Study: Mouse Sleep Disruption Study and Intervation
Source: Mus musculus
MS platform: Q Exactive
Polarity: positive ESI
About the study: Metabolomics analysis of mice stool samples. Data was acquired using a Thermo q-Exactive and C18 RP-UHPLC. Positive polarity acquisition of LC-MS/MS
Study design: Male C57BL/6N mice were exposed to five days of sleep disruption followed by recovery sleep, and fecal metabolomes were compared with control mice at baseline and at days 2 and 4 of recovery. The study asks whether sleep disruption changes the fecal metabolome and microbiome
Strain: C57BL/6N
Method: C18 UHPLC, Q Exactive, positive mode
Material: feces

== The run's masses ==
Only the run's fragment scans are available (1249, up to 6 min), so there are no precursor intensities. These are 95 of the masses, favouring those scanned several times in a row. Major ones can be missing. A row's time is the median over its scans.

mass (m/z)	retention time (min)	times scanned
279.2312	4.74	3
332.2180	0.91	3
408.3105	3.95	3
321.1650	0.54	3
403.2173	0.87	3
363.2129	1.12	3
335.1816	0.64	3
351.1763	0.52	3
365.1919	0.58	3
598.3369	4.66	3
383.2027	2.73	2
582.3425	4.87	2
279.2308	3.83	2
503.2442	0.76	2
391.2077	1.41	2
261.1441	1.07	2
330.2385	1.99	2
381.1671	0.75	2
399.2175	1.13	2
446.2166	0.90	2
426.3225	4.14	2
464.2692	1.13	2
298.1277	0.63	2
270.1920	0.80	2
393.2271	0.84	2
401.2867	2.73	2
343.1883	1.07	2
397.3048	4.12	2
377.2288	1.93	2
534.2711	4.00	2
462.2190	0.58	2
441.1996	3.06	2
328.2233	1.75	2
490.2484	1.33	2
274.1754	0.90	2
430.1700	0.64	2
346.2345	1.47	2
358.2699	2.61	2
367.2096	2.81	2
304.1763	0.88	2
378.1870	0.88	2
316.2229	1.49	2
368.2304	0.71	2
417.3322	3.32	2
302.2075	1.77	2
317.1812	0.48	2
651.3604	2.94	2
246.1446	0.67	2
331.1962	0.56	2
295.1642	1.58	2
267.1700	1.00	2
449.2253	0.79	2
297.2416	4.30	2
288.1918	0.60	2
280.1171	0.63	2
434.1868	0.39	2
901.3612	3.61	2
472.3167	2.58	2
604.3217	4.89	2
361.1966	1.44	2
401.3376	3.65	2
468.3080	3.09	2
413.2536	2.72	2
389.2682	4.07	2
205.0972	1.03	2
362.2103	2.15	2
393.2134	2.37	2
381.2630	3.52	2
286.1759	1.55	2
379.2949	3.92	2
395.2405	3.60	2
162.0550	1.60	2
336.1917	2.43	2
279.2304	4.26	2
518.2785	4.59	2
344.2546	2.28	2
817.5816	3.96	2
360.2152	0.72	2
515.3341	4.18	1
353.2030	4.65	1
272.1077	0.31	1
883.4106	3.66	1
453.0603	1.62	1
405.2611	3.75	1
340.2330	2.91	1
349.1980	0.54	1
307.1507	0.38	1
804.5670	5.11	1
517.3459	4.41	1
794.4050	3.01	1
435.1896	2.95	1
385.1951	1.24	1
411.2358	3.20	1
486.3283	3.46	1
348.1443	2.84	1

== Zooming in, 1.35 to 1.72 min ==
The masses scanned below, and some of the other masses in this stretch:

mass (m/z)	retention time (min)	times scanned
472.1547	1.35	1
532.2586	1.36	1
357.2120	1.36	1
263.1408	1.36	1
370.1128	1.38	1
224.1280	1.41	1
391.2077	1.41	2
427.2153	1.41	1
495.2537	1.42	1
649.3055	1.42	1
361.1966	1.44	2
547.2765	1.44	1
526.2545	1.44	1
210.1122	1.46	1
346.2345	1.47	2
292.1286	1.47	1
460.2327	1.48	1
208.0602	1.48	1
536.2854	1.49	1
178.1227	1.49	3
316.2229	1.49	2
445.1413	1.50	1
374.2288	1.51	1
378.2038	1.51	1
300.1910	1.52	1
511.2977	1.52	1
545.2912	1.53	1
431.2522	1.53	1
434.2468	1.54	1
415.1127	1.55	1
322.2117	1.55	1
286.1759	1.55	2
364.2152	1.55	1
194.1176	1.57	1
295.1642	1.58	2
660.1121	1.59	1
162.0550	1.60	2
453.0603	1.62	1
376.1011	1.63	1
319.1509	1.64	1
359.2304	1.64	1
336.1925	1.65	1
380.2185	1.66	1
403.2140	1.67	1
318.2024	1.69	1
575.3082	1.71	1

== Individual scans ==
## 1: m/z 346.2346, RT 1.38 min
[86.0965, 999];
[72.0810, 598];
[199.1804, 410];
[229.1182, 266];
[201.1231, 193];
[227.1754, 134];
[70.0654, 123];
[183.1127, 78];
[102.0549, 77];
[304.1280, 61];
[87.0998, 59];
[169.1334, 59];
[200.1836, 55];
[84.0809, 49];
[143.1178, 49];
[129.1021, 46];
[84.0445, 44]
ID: Tentatively Leu-Thr-Ile, CCC(C)C(NC(=O)C(NC(=O)C(N)CC(C)C)C(C)O)C(=O)O or a related isomer (C16H31N3O5, [M+H]+). Class: Polypeptides.
Assigned peaks:
- 70.0654: C4H8N+
- 72.0810: C4H10N+
- 84.0445: C4H6NO+
- 84.0809: C5H10N+
- 86.0965: C5H12N+
- 102.0549: C4H8NO2+
- 143.1178: C7H15N2O+
- 169.1334: C9H17N2O+
- 183.1127: C9H15N2O2+
- 199.1804: C11H23N2O+
- 201.1231: C9H17N2O3+
- 227.1754: C12H23N2O2+
- 229.1182: C10H17N2O4+

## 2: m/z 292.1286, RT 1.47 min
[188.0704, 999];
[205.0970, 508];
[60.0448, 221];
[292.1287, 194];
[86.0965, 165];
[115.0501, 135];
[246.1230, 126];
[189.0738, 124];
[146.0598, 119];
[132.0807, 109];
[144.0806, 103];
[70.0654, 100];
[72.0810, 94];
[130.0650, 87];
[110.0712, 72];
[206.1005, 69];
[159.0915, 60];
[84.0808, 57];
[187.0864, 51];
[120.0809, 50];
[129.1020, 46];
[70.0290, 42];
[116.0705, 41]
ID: [M+H]+ of C14H17N3O4; probably NC(CO)C(=O)NC(Cc1c[nH]c2ccccc12)C(=O)O or a near isomer. Class: Carboxylic acids and derivatives.
Assigned peaks:
- 60.0448: C2H6NO+
- 70.0290: C3H4NO+
- 70.0654: C4H8N+
- 72.0810: C4H10N+
- 84.0808: C5H10N+
- 86.0965: C5H12N+
- 110.0712: C5H8N3+
- 115.0501: C4H7N2O2+
- 116.0705: C5H10NO2+
- 130.0650: C9H8N+
- 132.0807: C9H10N+
- 144.0806: C10H10N+
- 146.0598: C9H8NO+
- 159.0915: C10H11N2+
- 187.0864: C11H11N2O+
- 188.0704: C11H10NO2+
- 205.0970: C11H13N2O2+ (C3H5NO2 lost)
- 246.1230: C13H16N3O2+ (CH2O2 lost)
- 292.1287: C14H18N3O4+ (precursor)

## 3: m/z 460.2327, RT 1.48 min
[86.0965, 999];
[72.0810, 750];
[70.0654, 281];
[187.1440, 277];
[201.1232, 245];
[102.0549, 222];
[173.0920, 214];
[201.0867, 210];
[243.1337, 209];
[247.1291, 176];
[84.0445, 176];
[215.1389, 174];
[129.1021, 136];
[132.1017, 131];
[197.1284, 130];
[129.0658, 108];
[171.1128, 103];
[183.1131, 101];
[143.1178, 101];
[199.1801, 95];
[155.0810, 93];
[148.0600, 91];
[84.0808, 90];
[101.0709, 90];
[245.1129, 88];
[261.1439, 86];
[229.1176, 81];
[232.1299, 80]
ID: Low-mass fragments fit 102.0549 C4H8NO2+, 101.0709 C4H9N2O+, 86.0965 C5H12N+, 84.0808 C5H10N+, 84.0445 C4H6NO+, 72.0810 C4H10N+, 70.0654 C4H8N+.

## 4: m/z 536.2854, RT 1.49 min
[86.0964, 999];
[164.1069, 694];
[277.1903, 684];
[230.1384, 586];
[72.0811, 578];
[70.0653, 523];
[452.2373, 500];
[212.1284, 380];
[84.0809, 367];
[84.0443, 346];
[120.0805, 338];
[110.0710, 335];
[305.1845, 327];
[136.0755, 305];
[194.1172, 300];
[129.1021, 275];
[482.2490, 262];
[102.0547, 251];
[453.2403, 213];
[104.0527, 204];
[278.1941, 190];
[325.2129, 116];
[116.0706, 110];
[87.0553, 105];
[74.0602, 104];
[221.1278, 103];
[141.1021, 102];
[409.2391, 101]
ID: Low-mass fragments fit 116.0706 C5H10NO2+, 102.0547 C4H8NO2+, 87.0553 C3H7N2O+, 86.0964 C5H12N+, 84.0809 C5H10N+, 84.0443 C4H6NO+, 74.0602 C3H8NO+, 72.0811 C4H10N+, 70.0653 C4H8N+.

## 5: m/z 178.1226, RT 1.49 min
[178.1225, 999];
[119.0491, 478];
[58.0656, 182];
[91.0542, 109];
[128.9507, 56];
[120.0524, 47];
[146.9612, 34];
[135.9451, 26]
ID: [M]+ of C11H16NO, probably trimethyl(phenacyl)azanium, C[N+](C)(C)CC(=O)c1ccccc1.
Assigned peaks:
- 58.0656: C3H8N+ dimethyliminium
- 91.0542: C7H7+ (C4H9NO lost)
- 119.0491: C8H7O+ (C3H9N lost)
- 178.1225: C11H16NO+ (precursor)
Chance of each structure for C11H16NO [M]+:
- trimethyl(phenacyl)azanium, C[N+](C)(C)CC(=O)c1ccccc1 (0.75)
- other (0.25)

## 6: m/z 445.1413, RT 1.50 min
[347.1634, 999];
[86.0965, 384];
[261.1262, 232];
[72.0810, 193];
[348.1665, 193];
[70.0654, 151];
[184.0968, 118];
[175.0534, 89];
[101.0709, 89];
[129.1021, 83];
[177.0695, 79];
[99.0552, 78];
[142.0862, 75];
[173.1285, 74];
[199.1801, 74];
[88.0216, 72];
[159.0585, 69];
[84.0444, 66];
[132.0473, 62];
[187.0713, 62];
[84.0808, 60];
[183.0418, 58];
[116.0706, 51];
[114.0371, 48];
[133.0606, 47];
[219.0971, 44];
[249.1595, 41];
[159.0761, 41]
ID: Ion C15H30N2O9PS+, likely [M+H]+ of C15H29N2O9PS; structure open.
Assigned peaks:
- 70.0654: C4H8N+
- 72.0810: C4H10N+
- 84.0444: C4H6NO+
- 84.0808: C5H10N+
- 86.0965: C5H12N+
- 88.0216: C3H6NS+
- 99.0552: C4H7N2O+
- 101.0709: C4H9N2O+
- 114.0371: C5H8NS+
- 116.0706: C5H10NO2+
- 132.0473: C5H10NOS+
- 133.0606: C4H9N2O3+
- 142.0862: C7H12NO2+
- 159.0585: C6H11N2OS+
- 159.0761: C6H11N2O3+
- 173.1285: C8H17N2O2+
- 183.0418: C5H12O5P+
- 184.0968: C9H14NO3+
- 199.1801: C11H23N2O+
- 249.1595: C14H21N2O2+
- 347.1634: C15H27N2O5S+ (H3PO4 lost)

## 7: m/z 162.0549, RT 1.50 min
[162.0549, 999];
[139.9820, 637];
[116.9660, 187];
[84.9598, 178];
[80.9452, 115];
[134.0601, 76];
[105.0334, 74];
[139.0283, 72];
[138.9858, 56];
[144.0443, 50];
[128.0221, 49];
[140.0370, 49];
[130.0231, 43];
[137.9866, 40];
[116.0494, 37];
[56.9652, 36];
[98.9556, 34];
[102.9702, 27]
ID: Composition C9H8NO2+; not identified further. May be an in-source fragment. Some main peaks are unassigned, so the spectrum may be mixed.

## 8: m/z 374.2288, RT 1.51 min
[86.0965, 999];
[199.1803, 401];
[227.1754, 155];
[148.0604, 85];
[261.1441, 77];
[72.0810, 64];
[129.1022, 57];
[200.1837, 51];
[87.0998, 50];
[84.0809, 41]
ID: Tentatively Ile-Ile-Glu, CCC(C)C(N)C(=O)NC(C(=O)NC(CCC(=O)O)C(=O)O)C(C)CC or a related isomer (C17H31N3O6, [M+H]+).
Assigned peaks:
- 72.0810: C4H10N+
- 84.0809: C5H10N+
- 86.0965: C5H12N+
- 148.0604: C5H10NO4+
- 199.1803: C11H23N2O+
- 227.1754: C12H23N2O2+
- 261.1441: C11H21N2O5+
Chance of each structure for C17H31N3O6 [M+H]+:
- Ile-Ile-Glu, CCC(C)C(N)C(=O)NC(C(=O)NC(CCC(=O)O)C(=O)O)C(C)CC (0.17)
- Leu-Leu-Glu, CC(C)CC(N)C(=O)NC(CC(C)C)C(=O)NC(CCC(=O)O)C(=O)O (0.10)
- Ile-Leu-Glu, CCC(C)C(N)C(=O)NC(CC(C)C)C(=O)NC(CCC(=O)O)C(=O)O (0.07)
- Leu-Ile-Glu, CCC(C)C(NC(=O)C(N)CC(C)C)C(=O)NC(CCC(=O)O)C(=O)O (0.05)
- other (0.61)

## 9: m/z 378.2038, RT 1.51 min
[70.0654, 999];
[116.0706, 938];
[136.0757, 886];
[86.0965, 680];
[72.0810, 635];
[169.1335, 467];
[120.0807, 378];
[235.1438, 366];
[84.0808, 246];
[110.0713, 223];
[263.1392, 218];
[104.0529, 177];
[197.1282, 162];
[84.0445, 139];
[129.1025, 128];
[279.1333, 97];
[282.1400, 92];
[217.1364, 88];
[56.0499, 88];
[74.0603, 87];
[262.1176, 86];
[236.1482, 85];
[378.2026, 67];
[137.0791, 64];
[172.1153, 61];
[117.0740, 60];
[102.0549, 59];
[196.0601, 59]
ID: Tentatively Val-Tyr-Pro, CC(C)C(N)C(=O)NC(Cc1ccc(O)cc1)C(=O)N1CCCC1C(=O)O or a related isomer (C19H27N3O5, [M+H]+). Class: Carboxylic acids and derivatives.
Assigned peaks:
- 56.0499: C3H6N+
- 70.0654: C4H8N+
- 72.0810: C4H10N+
- 74.0603: C3H8NO+
- 84.0445: C4H6NO+
- 84.0808: C5H10N+
- 86.0965: C5H12N+
- 102.0549: C4H8NO2+
- 110.0713: C5H8N3+
- 116.0706: C5H10NO2+
- 136.0757: C8H10NO+
- 169.1335: C9H17N2O+
- 196.0601: C9H10NO4+
- 197.1282: C10H17N2O2+
- 235.1438: C13H19N2O2+
- 262.1176: C13H16N3O3+
- 263.1392: C14H19N2O3+
- 279.1333: C14H19N2O4+ (C5H9NO lost)
- 378.2026: C19H28N3O5+ (precursor)
Chance of each structure for C19H27N3O5 [M+H]+:
- Val-Tyr-Pro, CC(C)C(N)C(=O)NC(Cc1ccc(O)cc1)C(=O)N1CCCC1C(=O)O (0.25)
- Tyr-Val-Pro, CC(C)C(NC(=O)C(N)Cc1ccc(O)cc1)C(=O)N1CCCC1C(=O)O (0.21)
- other (0.54)

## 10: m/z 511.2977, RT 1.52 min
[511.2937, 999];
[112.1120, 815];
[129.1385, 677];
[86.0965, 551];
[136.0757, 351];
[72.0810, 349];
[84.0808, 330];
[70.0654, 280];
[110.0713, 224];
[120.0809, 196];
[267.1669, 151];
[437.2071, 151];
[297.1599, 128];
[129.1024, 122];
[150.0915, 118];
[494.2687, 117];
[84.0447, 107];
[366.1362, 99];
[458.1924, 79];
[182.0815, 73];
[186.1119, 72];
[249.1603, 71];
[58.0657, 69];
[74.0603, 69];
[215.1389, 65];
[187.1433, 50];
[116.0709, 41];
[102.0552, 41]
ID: Low-mass fragments fit 129.1385 C7H17N2+, 116.0709 C5H10NO2+, 112.1120 C7H14N+, 86.0965 C5H12N+, 84.0808 C5H10N+, 84.0447 C4H6NO+, 74.0603 C3H8NO+, 72.0810 C4H10N+, 70.0654 C4H8N+, 58.0657 C3H8N+. Ranked ion formulas (unconfirmed): C21H43N4O10+ 0.38.

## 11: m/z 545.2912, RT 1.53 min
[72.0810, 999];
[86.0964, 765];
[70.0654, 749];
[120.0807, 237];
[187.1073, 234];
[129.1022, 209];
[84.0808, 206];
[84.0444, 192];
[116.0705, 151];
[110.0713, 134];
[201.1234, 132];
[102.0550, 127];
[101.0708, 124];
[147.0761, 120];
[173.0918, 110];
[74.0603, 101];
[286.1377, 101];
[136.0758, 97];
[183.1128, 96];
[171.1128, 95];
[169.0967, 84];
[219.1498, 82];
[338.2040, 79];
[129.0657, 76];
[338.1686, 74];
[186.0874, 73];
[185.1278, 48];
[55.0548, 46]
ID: Low-mass fragments fit 173.0918 C7H13N2O3+, 147.0761 C5H11N2O3+, 129.0657 C5H9N2O2+, 116.0705 C5H10NO2+, 102.0550 C4H8NO2+, 101.0708 C4H9N2O+, 86.0964 C5H12N+, 84.0808 C5H10N+, 84.0444 C4H6NO+, 74.0603 C3H8NO+, 72.0810 C4H10N+, 70.0654 C4H8N+. Ranked ion formulas (unconfirmed): C22H45N2O13+ 0.10.

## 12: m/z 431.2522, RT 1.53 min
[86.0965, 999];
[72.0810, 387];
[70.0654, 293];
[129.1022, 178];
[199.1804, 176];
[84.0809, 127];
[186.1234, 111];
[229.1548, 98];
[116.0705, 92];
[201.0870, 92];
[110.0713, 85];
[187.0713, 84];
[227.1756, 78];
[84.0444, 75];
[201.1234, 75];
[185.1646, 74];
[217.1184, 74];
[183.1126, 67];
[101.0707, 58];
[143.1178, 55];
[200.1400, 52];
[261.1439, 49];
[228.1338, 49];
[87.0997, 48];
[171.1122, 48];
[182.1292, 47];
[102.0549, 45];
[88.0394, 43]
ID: Ion formula probably C19H35N4O7+.
Assigned peaks:
- 70.0654: C4H8N+
- 72.0810: C4H10N+
- 84.0444: C4H6NO+
- 84.0809: C5H10N+
- 86.0965: C5H12N+
- 88.0394: C3H6NO2+
- 101.0707: C4H9N2O+
- 102.0549: C4H8NO2+
- 110.0713: C5H8N3+
- 116.0705: C5H10NO2+
- 143.1178: C7H15N2O+
- 171.1122: C8H15N2O2+
- 182.1292: C9H16N3O+
- 183.1126: C9H15N2O2+
- 185.1646: C10H21N2O+
- 186.1234: C8H16N3O2+
- 187.0713: C7H11N2O4+
- 199.1804: C11H23N2O+
- 200.1400: C9H18N3O2+
- 201.0870: C8H13N2O4+
- 201.1234: C9H17N2O3+
- 217.1184: C9H17N2O4+
- 227.1756: C12H23N2O2+
- 228.1338: C10H18N3O3+
- 229.1548: C11H21N2O3+
- 261.1439: C11H21N2O5+

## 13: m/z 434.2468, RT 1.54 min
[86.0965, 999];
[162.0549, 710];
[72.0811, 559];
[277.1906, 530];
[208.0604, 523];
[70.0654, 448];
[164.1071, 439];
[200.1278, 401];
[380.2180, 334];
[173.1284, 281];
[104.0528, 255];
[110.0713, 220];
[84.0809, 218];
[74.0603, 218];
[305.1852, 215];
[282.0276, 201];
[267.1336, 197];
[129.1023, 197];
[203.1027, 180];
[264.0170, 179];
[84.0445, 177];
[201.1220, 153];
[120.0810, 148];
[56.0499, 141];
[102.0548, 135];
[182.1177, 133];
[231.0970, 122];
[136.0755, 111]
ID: Low-mass fragments fit 102.0548 C4H8NO2+, 86.0965 C5H12N+, 84.0809 C5H10N+, 84.0445 C4H6NO+, 74.0603 C3H8NO+, 72.0811 C4H10N+, 70.0654 C4H8N+, 56.0499 C3H6N+.

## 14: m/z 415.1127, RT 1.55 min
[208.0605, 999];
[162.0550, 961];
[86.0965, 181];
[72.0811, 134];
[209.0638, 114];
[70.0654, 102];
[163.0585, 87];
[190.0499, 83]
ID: Ion formula probably C20H19N2O8+.
Assigned peaks:
- 70.0654: C4H8N+
- 72.0811: C4H10N+
- 162.0550: C9H8NO2+
- 190.0499: C10H8NO3+
- 208.0605: C10H10NO4+

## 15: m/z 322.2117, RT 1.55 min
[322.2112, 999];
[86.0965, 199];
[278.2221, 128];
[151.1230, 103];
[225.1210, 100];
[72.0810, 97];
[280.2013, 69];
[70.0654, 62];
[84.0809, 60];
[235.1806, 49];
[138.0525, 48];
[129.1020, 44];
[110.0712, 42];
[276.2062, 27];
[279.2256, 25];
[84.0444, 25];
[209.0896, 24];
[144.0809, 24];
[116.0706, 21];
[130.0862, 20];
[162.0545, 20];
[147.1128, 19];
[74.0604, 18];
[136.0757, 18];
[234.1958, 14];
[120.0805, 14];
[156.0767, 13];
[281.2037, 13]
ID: Ion C17H28N3O3+, likely [M+H]+ of C17H27N3O3; structure open. Class: Carboxylic acids and derivatives.
Assigned peaks:
- 70.0654: C4H8N+
- 72.0810: C4H10N+
- 74.0604: C3H8NO+
- 84.0444: C4H6NO+
- 84.0809: C5H10N+
- 86.0965: C5H12N+
- 110.0712: C5H8N3+
- 116.0706: C5H10NO2+
- 130.0862: C6H12NO2+
- 136.0757: C8H10NO+
- 144.0809: C10H10N+
- 147.1128: C6H15N2O2+
- 151.1230: C9H15N2+
- 156.0767: C6H10N3O2+
- 162.0545: C9H8NO2+
- 234.1958: C14H24N3+ (C3H4O3 lost)
- 235.1806: C14H23N2O+ (C3H5NO2 lost)
- 276.2062: C16H26N3O+ (CH2O2 lost)
- 278.2221: C16H28N3O+ (CO2 lost)
- 280.2013: C15H26N3O2+ (C2H2O lost)
- 322.2112: C17H28N3O3+ (precursor)

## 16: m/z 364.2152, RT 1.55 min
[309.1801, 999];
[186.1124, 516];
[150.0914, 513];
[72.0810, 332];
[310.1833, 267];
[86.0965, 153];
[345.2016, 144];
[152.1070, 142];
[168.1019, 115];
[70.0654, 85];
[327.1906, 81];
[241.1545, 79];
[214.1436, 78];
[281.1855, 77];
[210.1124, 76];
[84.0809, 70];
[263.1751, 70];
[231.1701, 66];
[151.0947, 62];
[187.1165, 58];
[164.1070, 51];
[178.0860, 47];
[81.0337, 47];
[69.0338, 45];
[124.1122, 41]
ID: Ion formula probably C16H31N2O7+. What was isolated is the M+1 isotope of that ion.

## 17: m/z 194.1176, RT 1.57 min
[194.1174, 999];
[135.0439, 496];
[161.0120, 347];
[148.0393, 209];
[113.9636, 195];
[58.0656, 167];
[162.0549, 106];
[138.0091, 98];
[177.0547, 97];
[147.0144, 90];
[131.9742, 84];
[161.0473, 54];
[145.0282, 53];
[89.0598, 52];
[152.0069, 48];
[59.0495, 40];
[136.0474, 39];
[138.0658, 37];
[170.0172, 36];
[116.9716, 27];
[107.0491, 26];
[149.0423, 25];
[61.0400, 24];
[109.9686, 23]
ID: Ion C11H16NO2+, likely [M+H]+ of C11H15NO2; structure open.

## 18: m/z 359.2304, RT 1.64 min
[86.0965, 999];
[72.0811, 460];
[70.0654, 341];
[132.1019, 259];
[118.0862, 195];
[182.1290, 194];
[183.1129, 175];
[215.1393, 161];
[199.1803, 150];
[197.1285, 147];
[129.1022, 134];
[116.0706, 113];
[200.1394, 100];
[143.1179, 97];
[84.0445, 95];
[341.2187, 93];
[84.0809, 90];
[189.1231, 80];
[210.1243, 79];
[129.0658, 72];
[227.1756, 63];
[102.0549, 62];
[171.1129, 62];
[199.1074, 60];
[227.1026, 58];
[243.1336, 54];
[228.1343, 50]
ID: Tentatively Gln-Val-Leu, CC(C)CC(NC(=O)C(NC(=O)C(N)CCC(N)=O)C(C)C)C(=O)O or a related isomer (C16H30N4O5, [M+H]+).
Assigned peaks:
- 70.0654: C4H8N+
- 72.0811: C4H10N+
- 84.0445: C4H6NO+
- 84.0809: C5H10N+
- 86.0965: C5H12N+
- 102.0549: C4H8NO2+
- 116.0706: C5H10NO2+
- 118.0862: C5H12NO2+
- 129.0658: C5H9N2O2+
- 132.1019: C6H14NO2+
- 143.1179: C7H15N2O+
- 171.1129: C8H15N2O2+
- 182.1290: C9H16N3O+
- 183.1129: C9H15N2O2+
- 189.1231: C8H17N2O3+
- 197.1285: C10H17N2O2+
- 199.1074: C9H15N2O3+
- 199.1803: C11H23N2O+
- 200.1394: C9H18N3O2+
- 210.1243: C10H16N3O2+
- 215.1393: C10H19N2O3+
- 227.1026: C10H15N2O4+
- 227.1756: C12H23N2O2+
- 228.1343: C10H18N3O3+
- 243.1336: C11H19N2O4+
- 341.2187: C16H29N4O4+ (H2O lost)
Chance of each structure for C16H30N4O5 [M+H]+:
- Gln-Val-Leu, CC(C)CC(NC(=O)C(NC(=O)C(N)CCC(N)=O)C(C)C)C(=O)O (0.18)
- Gln-Val-Ile, CCC(C)C(NC(=O)C(NC(=O)C(N)CCC(N)=O)C(C)C)C(=O)O (0.10)
- Gln-Leu-Val, CC(C)CC(NC(=O)C(N)CCC(N)=O)C(=O)NC(C(=O)O)C(C)C (0.05)
- other (0.67)

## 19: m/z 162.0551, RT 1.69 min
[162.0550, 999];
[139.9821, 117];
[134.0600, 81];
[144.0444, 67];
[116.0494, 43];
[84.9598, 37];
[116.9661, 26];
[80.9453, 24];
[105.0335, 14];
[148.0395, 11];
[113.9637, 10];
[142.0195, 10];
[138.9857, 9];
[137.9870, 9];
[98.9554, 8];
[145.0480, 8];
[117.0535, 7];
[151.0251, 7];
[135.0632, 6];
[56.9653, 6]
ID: Ion C9H8NO2+, likely [M+H]+ of C9H7NO2; structure open.
Assigned peaks:
- 105.0335: C7H5O+ (C2H3NO lost)
- 116.0494: C8H6N+ (CH2O2 lost)
- 134.0600: C8H8NO+ (CO lost)
- 144.0444: C9H6NO+ (H2O lost)
- 148.0395: C8H6NO2+ (CH2 lost)
- 162.0550: C9H8NO2+ (precursor)
Chance of each structure for C9H7NO2 [M+H]+:
- 2,4-Quinolinediol, Oc1cc(O)c2ccccc2n1 (0.13)
- 2,3-dihydroisoquinoline-1,4-dione, O=C1CNC(=O)c2ccccc21 (0.04)
- quinoline-2,6-diol, Oc1ccc2nc(O)ccc2c1 (0.03)
- 1,2-dihydroisoquinoline-3,4-dione, O=C1NCc2ccccc2C1=O (0.03)
- other (0.77)

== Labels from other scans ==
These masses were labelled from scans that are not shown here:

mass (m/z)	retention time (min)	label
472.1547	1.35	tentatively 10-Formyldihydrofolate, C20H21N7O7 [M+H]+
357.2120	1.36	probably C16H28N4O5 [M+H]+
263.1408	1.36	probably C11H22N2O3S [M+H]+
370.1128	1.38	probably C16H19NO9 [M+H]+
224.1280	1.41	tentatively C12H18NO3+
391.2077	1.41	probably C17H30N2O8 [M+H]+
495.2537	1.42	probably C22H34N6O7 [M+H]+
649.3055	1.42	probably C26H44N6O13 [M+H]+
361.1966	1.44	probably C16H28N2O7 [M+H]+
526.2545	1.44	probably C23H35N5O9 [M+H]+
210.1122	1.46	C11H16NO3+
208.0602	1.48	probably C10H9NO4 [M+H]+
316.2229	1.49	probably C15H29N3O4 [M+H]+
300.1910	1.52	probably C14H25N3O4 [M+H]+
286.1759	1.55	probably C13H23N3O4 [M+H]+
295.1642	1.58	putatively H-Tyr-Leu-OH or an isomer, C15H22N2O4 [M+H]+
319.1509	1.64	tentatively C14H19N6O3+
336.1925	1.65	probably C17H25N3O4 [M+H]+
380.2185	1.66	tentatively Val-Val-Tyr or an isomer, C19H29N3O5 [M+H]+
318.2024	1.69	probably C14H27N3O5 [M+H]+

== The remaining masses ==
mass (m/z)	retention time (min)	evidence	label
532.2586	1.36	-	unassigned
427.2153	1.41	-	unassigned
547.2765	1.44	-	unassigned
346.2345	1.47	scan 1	tentatively Leu-Thr-Ile or an isomer, C16H31N3O5 [M+H]+
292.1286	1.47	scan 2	likely NC(CO)C(=O)NC(Cc1c[nH]c2ccccc12)C(=O)O or an isomer, C14H17N3O4 [M+H]+
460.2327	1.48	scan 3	unassigned
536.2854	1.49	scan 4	unassigned
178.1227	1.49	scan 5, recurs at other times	likely trimethyl(phenacyl)azanium, C11H16NO [M]+ (perhaps background, or a peak's tail)
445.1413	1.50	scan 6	probably C15H29N2O9PS [M+H]+
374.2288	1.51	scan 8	tentatively Ile-Ile-Glu or an isomer, C17H31N3O6 [M+H]+
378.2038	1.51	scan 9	tentatively Val-Tyr-Pro or an isomer, C19H27N3O5 [M+H]+
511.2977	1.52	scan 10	unassigned
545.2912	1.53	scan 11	unassigned
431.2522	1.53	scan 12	tentatively C19H35N4O7+
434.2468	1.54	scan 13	unassigned
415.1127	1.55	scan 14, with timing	probably [2M+H]+ of the molecule that gives 208.0602 (C10H9NO4)
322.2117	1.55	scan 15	probably C17H27N3O3 [M+H]+
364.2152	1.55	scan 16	perhaps an isotope peak of C16H31N2O7+
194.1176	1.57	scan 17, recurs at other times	probably C11H15NO2 [M+H]+ (perhaps background, or a peak's tail)
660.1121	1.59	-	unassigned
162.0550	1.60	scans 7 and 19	probably C9H7NO2 [M+H]+
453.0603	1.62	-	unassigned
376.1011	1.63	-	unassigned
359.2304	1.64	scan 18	tentatively Gln-Val-Leu or an isomer, C16H30N4O5 [M+H]+
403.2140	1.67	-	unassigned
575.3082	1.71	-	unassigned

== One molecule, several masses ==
- At 1.48 min, 2 masses probably come from one molecule, C10H9NO4: 208.0602 [M+H]+ and 415.1127 [2M+H]+.